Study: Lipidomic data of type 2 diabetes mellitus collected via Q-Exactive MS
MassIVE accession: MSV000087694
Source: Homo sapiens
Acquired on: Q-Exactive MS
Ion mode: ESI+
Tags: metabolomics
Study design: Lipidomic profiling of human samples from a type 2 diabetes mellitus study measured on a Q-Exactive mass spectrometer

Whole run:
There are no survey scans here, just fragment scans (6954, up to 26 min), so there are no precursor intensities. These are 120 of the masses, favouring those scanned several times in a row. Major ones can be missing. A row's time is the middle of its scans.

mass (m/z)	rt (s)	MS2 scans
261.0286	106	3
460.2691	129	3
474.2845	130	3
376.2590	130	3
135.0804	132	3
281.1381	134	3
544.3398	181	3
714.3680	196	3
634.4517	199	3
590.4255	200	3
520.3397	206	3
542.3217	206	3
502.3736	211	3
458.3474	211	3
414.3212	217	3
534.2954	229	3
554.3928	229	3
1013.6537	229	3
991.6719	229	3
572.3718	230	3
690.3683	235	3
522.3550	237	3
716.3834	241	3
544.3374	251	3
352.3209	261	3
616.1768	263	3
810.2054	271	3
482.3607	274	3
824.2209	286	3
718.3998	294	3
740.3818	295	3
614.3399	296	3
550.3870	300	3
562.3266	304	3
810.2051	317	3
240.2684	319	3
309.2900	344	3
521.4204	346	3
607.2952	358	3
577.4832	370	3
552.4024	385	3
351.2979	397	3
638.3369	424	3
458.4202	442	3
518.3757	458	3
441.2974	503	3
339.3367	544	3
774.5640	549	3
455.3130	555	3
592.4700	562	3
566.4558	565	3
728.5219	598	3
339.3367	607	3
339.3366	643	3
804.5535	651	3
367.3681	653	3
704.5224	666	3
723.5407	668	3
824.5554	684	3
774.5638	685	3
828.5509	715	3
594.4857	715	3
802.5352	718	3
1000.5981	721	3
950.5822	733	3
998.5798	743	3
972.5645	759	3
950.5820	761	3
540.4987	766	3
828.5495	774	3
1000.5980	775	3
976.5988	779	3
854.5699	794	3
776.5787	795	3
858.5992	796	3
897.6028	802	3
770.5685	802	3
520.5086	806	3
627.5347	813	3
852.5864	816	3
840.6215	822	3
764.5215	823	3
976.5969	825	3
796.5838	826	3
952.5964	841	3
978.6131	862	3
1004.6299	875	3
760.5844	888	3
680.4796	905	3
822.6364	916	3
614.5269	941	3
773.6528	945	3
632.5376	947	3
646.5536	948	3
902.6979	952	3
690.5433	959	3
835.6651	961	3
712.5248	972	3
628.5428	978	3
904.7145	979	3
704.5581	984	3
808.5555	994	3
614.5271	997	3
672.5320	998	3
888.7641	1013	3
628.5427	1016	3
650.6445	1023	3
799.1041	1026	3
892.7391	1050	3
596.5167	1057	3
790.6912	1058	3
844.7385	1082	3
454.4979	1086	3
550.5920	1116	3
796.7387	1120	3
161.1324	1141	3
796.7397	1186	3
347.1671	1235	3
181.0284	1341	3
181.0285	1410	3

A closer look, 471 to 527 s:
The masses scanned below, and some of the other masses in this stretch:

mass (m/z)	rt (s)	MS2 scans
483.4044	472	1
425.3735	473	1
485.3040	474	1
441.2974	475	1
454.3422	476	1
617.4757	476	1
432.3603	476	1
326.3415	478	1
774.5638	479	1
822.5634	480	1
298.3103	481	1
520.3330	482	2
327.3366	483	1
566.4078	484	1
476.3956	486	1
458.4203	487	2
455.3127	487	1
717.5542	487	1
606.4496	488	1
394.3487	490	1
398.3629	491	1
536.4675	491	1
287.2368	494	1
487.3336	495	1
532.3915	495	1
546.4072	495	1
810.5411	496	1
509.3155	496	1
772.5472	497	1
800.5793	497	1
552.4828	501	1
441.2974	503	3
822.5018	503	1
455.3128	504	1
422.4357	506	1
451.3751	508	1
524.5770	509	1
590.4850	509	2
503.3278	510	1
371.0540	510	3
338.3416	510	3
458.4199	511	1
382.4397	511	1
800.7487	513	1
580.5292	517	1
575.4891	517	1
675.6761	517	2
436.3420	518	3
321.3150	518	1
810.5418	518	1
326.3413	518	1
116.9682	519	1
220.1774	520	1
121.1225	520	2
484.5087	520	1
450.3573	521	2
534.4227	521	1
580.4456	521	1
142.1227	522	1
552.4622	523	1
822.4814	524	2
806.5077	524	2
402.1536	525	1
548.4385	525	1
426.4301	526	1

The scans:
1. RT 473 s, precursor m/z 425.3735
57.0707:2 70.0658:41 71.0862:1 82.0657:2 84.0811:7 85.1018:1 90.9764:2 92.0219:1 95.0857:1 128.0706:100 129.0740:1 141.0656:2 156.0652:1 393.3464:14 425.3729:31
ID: Likely formula C25H48N2O3 ([M+H]+, ion C25H49N2O3+). Likely class: Carboxylic acids and derivatives.
Assigned peaks:
  425.3729: C25H49N2O3+ (precursor)
  128.0706: C6H10NO2+
  84.0811: C5H10N+
  70.0658: C4H8N+
Chance of each structure for C25H48N2O3 [M+H]+:
  CCCCCCCCCCCCCCCCCCNC(=O)C1CCCN1C(=O)OC (in silico) (0.16)
  none of these (0.84)

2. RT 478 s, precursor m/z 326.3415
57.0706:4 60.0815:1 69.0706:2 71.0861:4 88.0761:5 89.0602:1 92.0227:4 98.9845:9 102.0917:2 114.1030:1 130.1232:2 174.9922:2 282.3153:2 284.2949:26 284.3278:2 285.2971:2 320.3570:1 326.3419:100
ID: Likely formula C21H43NO ([M+H]+, ion C21H44NO+). Likely class: Fatty Acyls.
Assigned peaks:
  326.3419: C21H44NO+ (precursor)
  284.2949: C18H38NO+
  130.1232: C7H16NO+
  102.0917: C5H12NO+
  88.0761: C4H10NO+
  71.0861: C5H11+
  69.0706: C5H9+
  60.0815: C3H10N+
  57.0706: C4H9+
Chance of each structure for C21H43NO [M+H]+:
  N-propan-2-yloctadecanamide, CCCCCCCCCCCCCCCCCC(=O)NC(C)C (0.44)
  16-methyl-N-propan-2-ylheptadecanamide, CC(C)CCCCCCCCCCCCCCC(=O)NC(C)C (0.03)
  none of these (0.53)

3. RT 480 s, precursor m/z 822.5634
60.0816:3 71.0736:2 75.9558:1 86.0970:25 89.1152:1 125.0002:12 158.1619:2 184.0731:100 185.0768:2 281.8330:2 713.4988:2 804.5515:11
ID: Likely formula C46H80NO9P ([M+H]+, ion C46H81NO9P+).
Assigned peaks:
  184.0731: C5H15NO4P+
  125.0002: C2H6O4P+
  86.0970: C5H12N+

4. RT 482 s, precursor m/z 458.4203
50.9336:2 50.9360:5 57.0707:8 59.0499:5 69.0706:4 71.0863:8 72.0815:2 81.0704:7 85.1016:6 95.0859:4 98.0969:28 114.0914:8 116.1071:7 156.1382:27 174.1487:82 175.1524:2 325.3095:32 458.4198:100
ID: Ion formula C27H56NO4+; adduct and structure open.
Assigned peaks:
  458.4198: C27H56NO4+ (precursor)
  174.1487: C9H20NO2+
  156.1382: C9H18NO+
  116.1071: C6H14NO+
  114.0914: C6H12NO+
  98.0969: C6H12N+
  95.0859: C7H11+
  85.1016: C6H13+
  81.0704: C6H9+
  71.0863: C5H11+
  69.0706: C5H9+
  59.0499: C3H7O+
  57.0707: C4H9+

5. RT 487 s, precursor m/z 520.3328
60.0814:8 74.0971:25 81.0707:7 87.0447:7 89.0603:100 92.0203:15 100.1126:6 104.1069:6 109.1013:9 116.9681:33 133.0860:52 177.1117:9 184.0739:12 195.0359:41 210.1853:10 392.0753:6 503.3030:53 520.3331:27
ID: Ion formula C22H50NO12+; adduct and structure open.
Assigned peaks:
  520.3331: C22H50NO12+ (precursor)
  210.1853: C13H24NO+
  177.1117: C8H17O4+
  133.0860: C6H13O3+
  109.1013: C8H13+
  89.0603: C4H9O2+
  87.0447: C4H7O2+
  81.0707: C6H9+

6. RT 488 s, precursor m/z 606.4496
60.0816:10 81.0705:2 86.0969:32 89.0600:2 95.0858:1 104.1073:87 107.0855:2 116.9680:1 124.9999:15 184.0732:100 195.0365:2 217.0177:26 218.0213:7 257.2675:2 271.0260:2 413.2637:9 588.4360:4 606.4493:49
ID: LPC 24:1, C32H64NO7P, [M+H]+; lysophosphatidylcholine by its class-specific fragments.
Assigned peaks:
  606.4493: C32H65NO7P+ (precursor)
  184.0732: C5H15NO4P+
  124.9999: C2H6O4P+
  104.1073: C5H14NO+
  86.0969: C5H12N+
  60.0816: C3H10N+

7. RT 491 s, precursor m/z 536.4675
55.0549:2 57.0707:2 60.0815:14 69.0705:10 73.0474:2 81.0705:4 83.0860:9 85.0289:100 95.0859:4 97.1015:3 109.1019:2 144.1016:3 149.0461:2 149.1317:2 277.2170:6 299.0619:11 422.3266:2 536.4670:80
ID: Lipid CAR 26:2 (C33H61NO4, [M+H]+); chains and positions are not fixed.
Assigned peaks:
  536.4670: C33H62NO4+ (precursor)
  277.2170: C18H29O2+
  95.0859: C7H11+
  85.0289: C4H5O2+
  83.0860: C6H11+
  69.0705: C5H9+
  60.0815: C3H10N+

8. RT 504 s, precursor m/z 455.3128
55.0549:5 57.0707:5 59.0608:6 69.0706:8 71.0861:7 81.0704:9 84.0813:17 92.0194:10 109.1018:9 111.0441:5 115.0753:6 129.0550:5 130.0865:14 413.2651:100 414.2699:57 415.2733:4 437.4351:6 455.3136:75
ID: By mass alone: 130.0865 C6H12NO2+, 115.0753 C6H11O2+, 111.0441 C6H7O2+, 109.1018 C8H13+, 84.0813 C5H10N+, 81.0704 C6H9+, 71.0861 C5H11+, 69.0706 C5H9+, 59.0608 C2H7N2+. Possible markers: 84.0813 (lysine or pipecolate immonium).

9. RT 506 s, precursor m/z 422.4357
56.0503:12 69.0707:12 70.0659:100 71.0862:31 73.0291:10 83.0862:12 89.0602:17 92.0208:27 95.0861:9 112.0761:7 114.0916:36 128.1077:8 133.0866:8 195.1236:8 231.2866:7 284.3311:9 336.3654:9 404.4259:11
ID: Mass differences fit H2O to 404.4259. By mass alone: 133.0866 C6H13O3+, 128.1077 C7H14NO+, 114.0916 C6H12NO+, 112.0761 C6H10NO+, 95.0861 C7H11+, 89.0602 C4H9O2+, 83.0862 C6H11+, 73.0291 C3H5O2+, 71.0862 C5H11+. Possible markers: 89.0602 (polyethylene glycol unit).

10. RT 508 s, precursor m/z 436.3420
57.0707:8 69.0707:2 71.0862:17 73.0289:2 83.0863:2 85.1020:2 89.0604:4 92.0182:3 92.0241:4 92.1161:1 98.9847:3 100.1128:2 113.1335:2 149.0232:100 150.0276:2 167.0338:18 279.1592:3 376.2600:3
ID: Likely formula C26H42O4 ([M+NH4]+, ion C26H46NO4+).
Assigned peaks:
  167.0338: C8H7O4+
  149.0232: C8H5O3+
  71.0862: C5H11+
  57.0707: C4H9+
Chance of each structure for C26H42O4 [M+NH4]+:
  Dinonyl phthalate, CCCCCCCCCOC(=O)c1ccccc1C(=O)OCCCCCCCCC (0.11)
  Octyl decyl phthalate, CCCCCCCCCCOC(=O)c1ccccc1C(=O)OCCCCCCCC (0.05)
  1-O-heptyl 2-O-undecyl benzene-1,2-dicarboxylate, CCCCCCCCCCCOC(=O)c1ccccc1C(=O)OCCCCCCC (0.04)
  bis(2-ethylheptyl) benzene-1,2-dicarboxylate, CCCCCC(CC)COC(=O)c1ccccc1C(=O)OCC(CC)CCCCC (0.03)
  none of these (0.77)

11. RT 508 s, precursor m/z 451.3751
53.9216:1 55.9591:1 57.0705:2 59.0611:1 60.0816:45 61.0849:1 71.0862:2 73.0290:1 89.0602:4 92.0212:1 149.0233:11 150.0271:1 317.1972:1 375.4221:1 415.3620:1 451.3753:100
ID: By mass alone: 149.0233 C8H5O3+, 89.0602 C4H9O2+. Possible markers: 149.0233 (phthalate).

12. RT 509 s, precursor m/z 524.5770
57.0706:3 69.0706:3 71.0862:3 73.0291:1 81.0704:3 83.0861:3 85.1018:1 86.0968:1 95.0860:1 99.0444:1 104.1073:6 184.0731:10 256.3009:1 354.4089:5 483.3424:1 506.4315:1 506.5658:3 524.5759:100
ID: By mass alone: 104.1073 C5H14NO+, 99.0444 C5H7O2+, 95.0860 C7H11+, 86.0968 C5H12N+, 85.1018 C6H13+, 83.0861 C6H11+, 81.0704 C6H9+, 73.0291 C3H5O2+, 71.0862 C5H11+, 69.0706 C5H9+. Possible markers: 104.1073 (choline).

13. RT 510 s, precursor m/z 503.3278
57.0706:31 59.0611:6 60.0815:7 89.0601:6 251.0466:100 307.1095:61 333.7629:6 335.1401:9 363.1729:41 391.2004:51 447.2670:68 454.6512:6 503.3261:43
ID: [M+H]+ of C30H47O4P; best candidate, uncertain: bis(2,4-ditert-butylphenyl) ethyl phosphate, CCOP(=O)(Oc1ccc(C(C)(C)C)cc1C(C)(C)C)Oc1ccc(C(C)(C)C)cc1C(C)(C)C.
Assigned peaks:
  503.3261: C30H48O4P+ (precursor)
  447.2670: C26H40O4P+
  363.1729: C20H28O4P+
  307.1095: C16H20O4P+
  251.0466: C12H12O4P+
  57.0706: C4H9+
Chance of each structure for C30H47O4P [M+H]+:
  bis(2,4-ditert-butylphenyl) ethyl phosphate, CCOP(=O)(Oc1ccc(C(C)(C)C)cc1C(C)(C)C)Oc1ccc(C(C)(C)C)cc1C(C)(C)C (0.62)
  none of these (0.38)

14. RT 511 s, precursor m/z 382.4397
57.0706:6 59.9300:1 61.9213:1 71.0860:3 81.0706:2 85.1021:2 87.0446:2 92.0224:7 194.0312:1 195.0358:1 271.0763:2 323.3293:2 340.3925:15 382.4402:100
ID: Ion formula probably C26H56N+. A better scan would help confirm this.

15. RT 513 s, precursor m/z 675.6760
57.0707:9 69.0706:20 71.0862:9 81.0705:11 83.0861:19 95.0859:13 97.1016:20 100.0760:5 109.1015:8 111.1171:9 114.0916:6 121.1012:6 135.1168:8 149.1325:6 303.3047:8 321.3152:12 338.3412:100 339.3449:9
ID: Ion formula C44H87N2O2+; adduct and structure open.

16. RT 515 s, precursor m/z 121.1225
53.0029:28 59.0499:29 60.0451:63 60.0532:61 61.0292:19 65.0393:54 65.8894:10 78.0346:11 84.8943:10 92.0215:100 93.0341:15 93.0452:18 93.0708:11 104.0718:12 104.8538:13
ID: No annotation.

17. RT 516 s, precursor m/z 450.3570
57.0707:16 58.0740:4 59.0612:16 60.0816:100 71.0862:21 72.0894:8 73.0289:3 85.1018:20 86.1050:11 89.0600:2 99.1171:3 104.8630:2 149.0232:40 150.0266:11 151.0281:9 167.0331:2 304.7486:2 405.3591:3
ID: Ion formula probably C27H48NO4+. This ion alone may not settle the call.
Assigned peaks:
  149.0232: C8H5O3+
  85.1018: C6H13+
  71.0862: C5H11+
  57.0707: C4H9+

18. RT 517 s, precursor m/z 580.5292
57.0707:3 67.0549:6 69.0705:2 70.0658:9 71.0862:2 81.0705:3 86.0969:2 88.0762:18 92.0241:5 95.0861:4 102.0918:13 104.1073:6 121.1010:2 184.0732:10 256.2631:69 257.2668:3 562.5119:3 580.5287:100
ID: By mass alone: 104.1073 C5H14NO+, 102.0918 C5H12NO+, 95.0861 C7H11+, 92.0241 C4H2N3+, 88.0762 C4H10NO+, 70.0658 C4H8N+, 67.0549 C5H7+.

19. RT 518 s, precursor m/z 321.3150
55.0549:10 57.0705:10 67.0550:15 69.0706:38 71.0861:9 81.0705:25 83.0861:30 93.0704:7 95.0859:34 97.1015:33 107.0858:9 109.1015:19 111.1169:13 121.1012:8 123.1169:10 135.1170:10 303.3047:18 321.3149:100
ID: Ion formula C22H41O+; adduct and structure open.
Assigned peaks:
  321.3149: C22H41O+ (precursor)
  303.3047: C22H39+
  135.1170: C10H15+
  123.1169: C9H15+
  121.1012: C9H13+
  111.1169: C8H15+
  109.1015: C8H13+
  107.0858: C8H11+
  97.1015: C7H13+
  95.0859: C7H11+
  93.0704: C7H9+
  83.0861: C6H11+
  81.0705: C6H9+
  71.0861: C5H11+
  69.0706: C5H9+
  67.0550: C5H7+
  57.0705: C4H9+
  55.0549: C4H7+

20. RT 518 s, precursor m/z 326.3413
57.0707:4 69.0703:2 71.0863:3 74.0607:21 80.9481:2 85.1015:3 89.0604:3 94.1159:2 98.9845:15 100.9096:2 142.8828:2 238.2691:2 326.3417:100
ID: Likely formula C21H43NO ([M+H]+, ion C21H44NO+).
Assigned peaks:
  326.3417: C21H44NO+ (precursor)
  85.1015: C6H13+
  74.0607: C3H8NO+
  71.0863: C5H11+
  69.0703: C5H9+
  57.0707: C4H9+
Chance of each structure for C21H43NO [M+H]+:
  N-methyl-N-octadecylacetamide, CCCCCCCCCCCCCCCCCCN(C)C(C)=O (0.06)
  N-nonadecylacetamide, CCCCCCCCCCCCCCCCCCCNC(C)=O (0.05)
  none of these (0.89)

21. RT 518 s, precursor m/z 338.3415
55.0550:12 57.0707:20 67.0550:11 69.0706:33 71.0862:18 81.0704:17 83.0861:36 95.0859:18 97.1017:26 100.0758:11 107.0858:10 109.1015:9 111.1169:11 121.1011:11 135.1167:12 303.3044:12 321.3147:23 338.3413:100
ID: Likely formula C22H43NO ([M+H]+, ion C22H44NO+).
Assigned peaks:
  338.3413: C22H44NO+ (precursor)
  135.1167: C10H15+
  121.1011: C9H13+
  111.1169: C8H15+
  109.1015: C8H13+
  107.0858: C8H11+
  100.0758: C5H10NO+
  97.1017: C7H13+
  95.0859: C7H11+
  83.0861: C6H11+
  81.0704: C6H9+
  71.0862: C5H11+
  69.0706: C5H9+
  67.0550: C5H7+
  57.0707: C4H9+
  55.0550: C4H7+

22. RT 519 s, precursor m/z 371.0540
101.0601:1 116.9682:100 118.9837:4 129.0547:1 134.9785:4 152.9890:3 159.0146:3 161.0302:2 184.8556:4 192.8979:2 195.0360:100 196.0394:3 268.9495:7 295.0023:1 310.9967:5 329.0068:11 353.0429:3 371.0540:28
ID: Reads as metal adduct ion.

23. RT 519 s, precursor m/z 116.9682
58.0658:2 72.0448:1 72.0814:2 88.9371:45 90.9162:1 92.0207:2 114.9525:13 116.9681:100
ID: Reads as inorganic or metal-containing ion.

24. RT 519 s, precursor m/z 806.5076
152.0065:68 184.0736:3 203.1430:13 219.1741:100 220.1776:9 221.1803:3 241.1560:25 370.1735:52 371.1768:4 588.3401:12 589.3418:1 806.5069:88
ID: [M+Na]+ of C48H69N3O6; best candidate, uncertain: Irganox 3114, CC(C)(C)c1cc(Cn2c(=O)n(Cc3cc(C(C)(C)C)c(O)c(C(C)(C)C)c3)c(=O)n(Cc3cc(C(C)(C)C)c(O)c(C(C)(C)C)c3)c2=O)cc(C(C)(C)C)c1O.
Assigned peaks:
  806.5069: C48H69N3NaO6+ (precursor)
  370.1735: C29H22+•
  241.1560: C12H21N2O3+
  219.1741: C15H23O+
  203.1430: C14H19O+
  152.0065: C3H3N3NaO3+
Chance of each structure for C48H69N3O6 [M+Na]+:
  Irganox 3114, CC(C)(C)c1cc(Cn2c(=O)n(Cc3cc(C(C)(C)C)c(O)c(C(C)(C)C)c3)c(=O)n(Cc3cc(C(C)(C)C)c(O)c(C(C)(C)C)c3)c2=O)cc(C(C)(C)C)c1O (0.69)
  none of these (0.31)

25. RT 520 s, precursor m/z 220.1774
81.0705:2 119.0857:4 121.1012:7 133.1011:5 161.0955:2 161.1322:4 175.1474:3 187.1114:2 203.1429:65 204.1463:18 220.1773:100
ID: Unassigned.

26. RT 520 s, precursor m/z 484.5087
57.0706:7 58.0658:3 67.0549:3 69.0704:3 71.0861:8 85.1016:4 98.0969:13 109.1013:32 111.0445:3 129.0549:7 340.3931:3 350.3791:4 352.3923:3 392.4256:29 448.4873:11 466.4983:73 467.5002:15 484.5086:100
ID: Likely formula C31H65NO2 ([M+H]+, ion C31H66NO2+).
Assigned peaks:
  484.5086: C31H66NO2+ (precursor)
  466.4983: C31H64NO+
  109.1013: C8H13+
  98.0969: C6H12N+
  85.1016: C6H13+
  71.0861: C5H11+
  69.0704: C5H9+
  57.0706: C4H9+

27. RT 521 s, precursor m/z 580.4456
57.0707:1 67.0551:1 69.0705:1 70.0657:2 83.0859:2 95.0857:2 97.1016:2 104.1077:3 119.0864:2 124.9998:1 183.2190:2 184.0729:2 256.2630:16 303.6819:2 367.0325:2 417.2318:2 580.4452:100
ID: Ion formula probably C34H59N3NaO3+. This ion alone may not settle the call.

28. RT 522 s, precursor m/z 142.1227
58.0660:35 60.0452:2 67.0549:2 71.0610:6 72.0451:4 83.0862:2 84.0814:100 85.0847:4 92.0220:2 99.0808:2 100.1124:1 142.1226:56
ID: Likely formula C8H15NO ([M+H]+, ion C8H16NO+).
Assigned peaks:
  142.1226: C8H16NO+ (precursor)
  84.0814: C5H10N+
  72.0451: C3H6NO+
  58.0660: C3H8N+

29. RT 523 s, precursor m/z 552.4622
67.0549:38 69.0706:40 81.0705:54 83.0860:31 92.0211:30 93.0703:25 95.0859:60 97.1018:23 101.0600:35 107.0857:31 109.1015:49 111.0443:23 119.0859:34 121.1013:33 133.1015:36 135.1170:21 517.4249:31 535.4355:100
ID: Ion formula probably C33H62NO5+.
Assigned peaks:
  535.4355: C33H59O5+
  135.1170: C10H15+
  133.1015: C10H13+
  121.1013: C9H13+
  119.0859: C9H11+
  111.0443: C6H7O2+
  109.1015: C8H13+
  107.0857: C8H11+
  101.0600: C5H9O2+
  97.1018: C7H13+
  95.0859: C7H11+
  93.0703: C7H9+
  83.0860: C6H11+
  81.0705: C6H9+
  69.0706: C5H9+
  67.0549: C5H7+

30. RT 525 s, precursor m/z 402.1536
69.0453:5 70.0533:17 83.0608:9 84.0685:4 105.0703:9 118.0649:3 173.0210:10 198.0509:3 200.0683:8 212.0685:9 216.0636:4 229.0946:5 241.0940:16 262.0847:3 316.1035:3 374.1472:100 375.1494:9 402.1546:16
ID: By mass alone: 105.0703 C8H9+, 83.0608 C4H7N2+.

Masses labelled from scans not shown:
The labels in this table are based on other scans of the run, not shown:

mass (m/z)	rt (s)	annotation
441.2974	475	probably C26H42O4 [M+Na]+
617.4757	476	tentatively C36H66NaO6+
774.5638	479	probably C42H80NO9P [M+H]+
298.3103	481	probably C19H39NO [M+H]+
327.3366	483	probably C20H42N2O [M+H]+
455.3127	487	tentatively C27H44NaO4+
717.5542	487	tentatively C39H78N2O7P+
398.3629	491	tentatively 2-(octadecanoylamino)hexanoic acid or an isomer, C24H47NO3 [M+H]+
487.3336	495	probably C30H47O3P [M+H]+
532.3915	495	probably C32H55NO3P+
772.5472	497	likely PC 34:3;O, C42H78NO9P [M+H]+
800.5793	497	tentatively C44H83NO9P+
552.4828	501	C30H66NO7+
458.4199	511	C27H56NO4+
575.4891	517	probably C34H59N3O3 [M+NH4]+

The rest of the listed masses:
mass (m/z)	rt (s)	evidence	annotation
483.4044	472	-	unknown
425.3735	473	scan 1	probably C25H48N2O3 [M+H]+
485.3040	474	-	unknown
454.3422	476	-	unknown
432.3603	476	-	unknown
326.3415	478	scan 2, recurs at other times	probably C21H43NO [M+H]+ (perhaps background, or a peak's tail)
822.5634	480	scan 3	probably C46H80NO9P [M+H]+
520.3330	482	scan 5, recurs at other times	C22H50NO12+ (perhaps background, or a peak's tail)
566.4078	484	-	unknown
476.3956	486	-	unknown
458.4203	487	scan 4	C27H56NO4+
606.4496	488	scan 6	LPC 24:1, C32H64NO7P [M+H]+
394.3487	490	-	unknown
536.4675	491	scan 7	CAR 26:2, C33H61NO4 [M+H]+
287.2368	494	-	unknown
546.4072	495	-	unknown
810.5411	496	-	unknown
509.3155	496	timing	probably [M+Na]+ of the molecule that gives 487.3336 (C30H47O3P)
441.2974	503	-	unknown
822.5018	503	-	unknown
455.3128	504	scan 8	unknown
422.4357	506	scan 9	unknown
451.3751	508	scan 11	unknown
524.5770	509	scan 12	unknown
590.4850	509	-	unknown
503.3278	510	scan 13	tentatively bis(2,4-ditert-butylphenyl) ethyl phosphate, C30H47O4P [M+H]+, usually a lab contaminant
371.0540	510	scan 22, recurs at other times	probably a metal adduct ion (perhaps background, or a peak's tail)
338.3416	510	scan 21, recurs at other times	probably C22H43NO [M+H]+ (perhaps background, or a peak's tail)
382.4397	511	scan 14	tentatively C26H56N+
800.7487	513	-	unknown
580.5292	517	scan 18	unknown
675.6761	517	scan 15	probably C44H87N2O2+
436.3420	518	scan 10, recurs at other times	probably C26H42O4 [M+NH4]+ (perhaps background, or a peak's tail)
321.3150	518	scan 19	C22H41O+
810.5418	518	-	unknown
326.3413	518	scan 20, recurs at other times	probably C21H43NO [M+H]+ (perhaps background, or a peak's tail)
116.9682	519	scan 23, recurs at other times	probably an inorganic or metal-containing ion (perhaps background, or a peak's tail)
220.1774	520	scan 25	unknown
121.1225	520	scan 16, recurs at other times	unknown (perhaps background, or a peak's tail)
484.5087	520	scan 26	probably C31H65NO2 [M+H]+
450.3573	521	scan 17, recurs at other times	tentatively C27H48NO4+ (perhaps background, or a peak's tail)
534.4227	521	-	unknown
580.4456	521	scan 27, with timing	probably [M+Na]+ of the molecule that gives 575.4891 (C34H59N3O3)
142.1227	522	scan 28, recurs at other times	probably C8H15NO [M+H]+ (perhaps background, or a peak's tail)
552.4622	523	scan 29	tentatively C33H62NO5+
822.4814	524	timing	probably [M+K]+ of the molecule that gives 806.5077 (tentatively Irganox 3114), usually a lab contaminant
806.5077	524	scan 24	tentatively Irganox 3114, C48H69N3O6 [M+Na]+, usually a lab contaminant
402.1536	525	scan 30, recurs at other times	unknown (perhaps background, or a peak's tail)
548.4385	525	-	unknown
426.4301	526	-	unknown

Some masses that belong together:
- At 495 s, 2 masses probably come from one molecule, C30H47O3P: 487.3336 [M+H]+ and 509.3155 [M+Na]+.
- At 517 s, 2 masses probably come from one molecule, C34H59N3O3: 575.4891 [M+NH4]+ and 580.4456 [M+Na]+.
- At 524 s, 2 masses probably come from one molecule, tentatively Irganox 3114 (C48H69N3O6), usually a lab contaminant: 806.5077 [M+Na]+ and 822.4814 [M+K]+.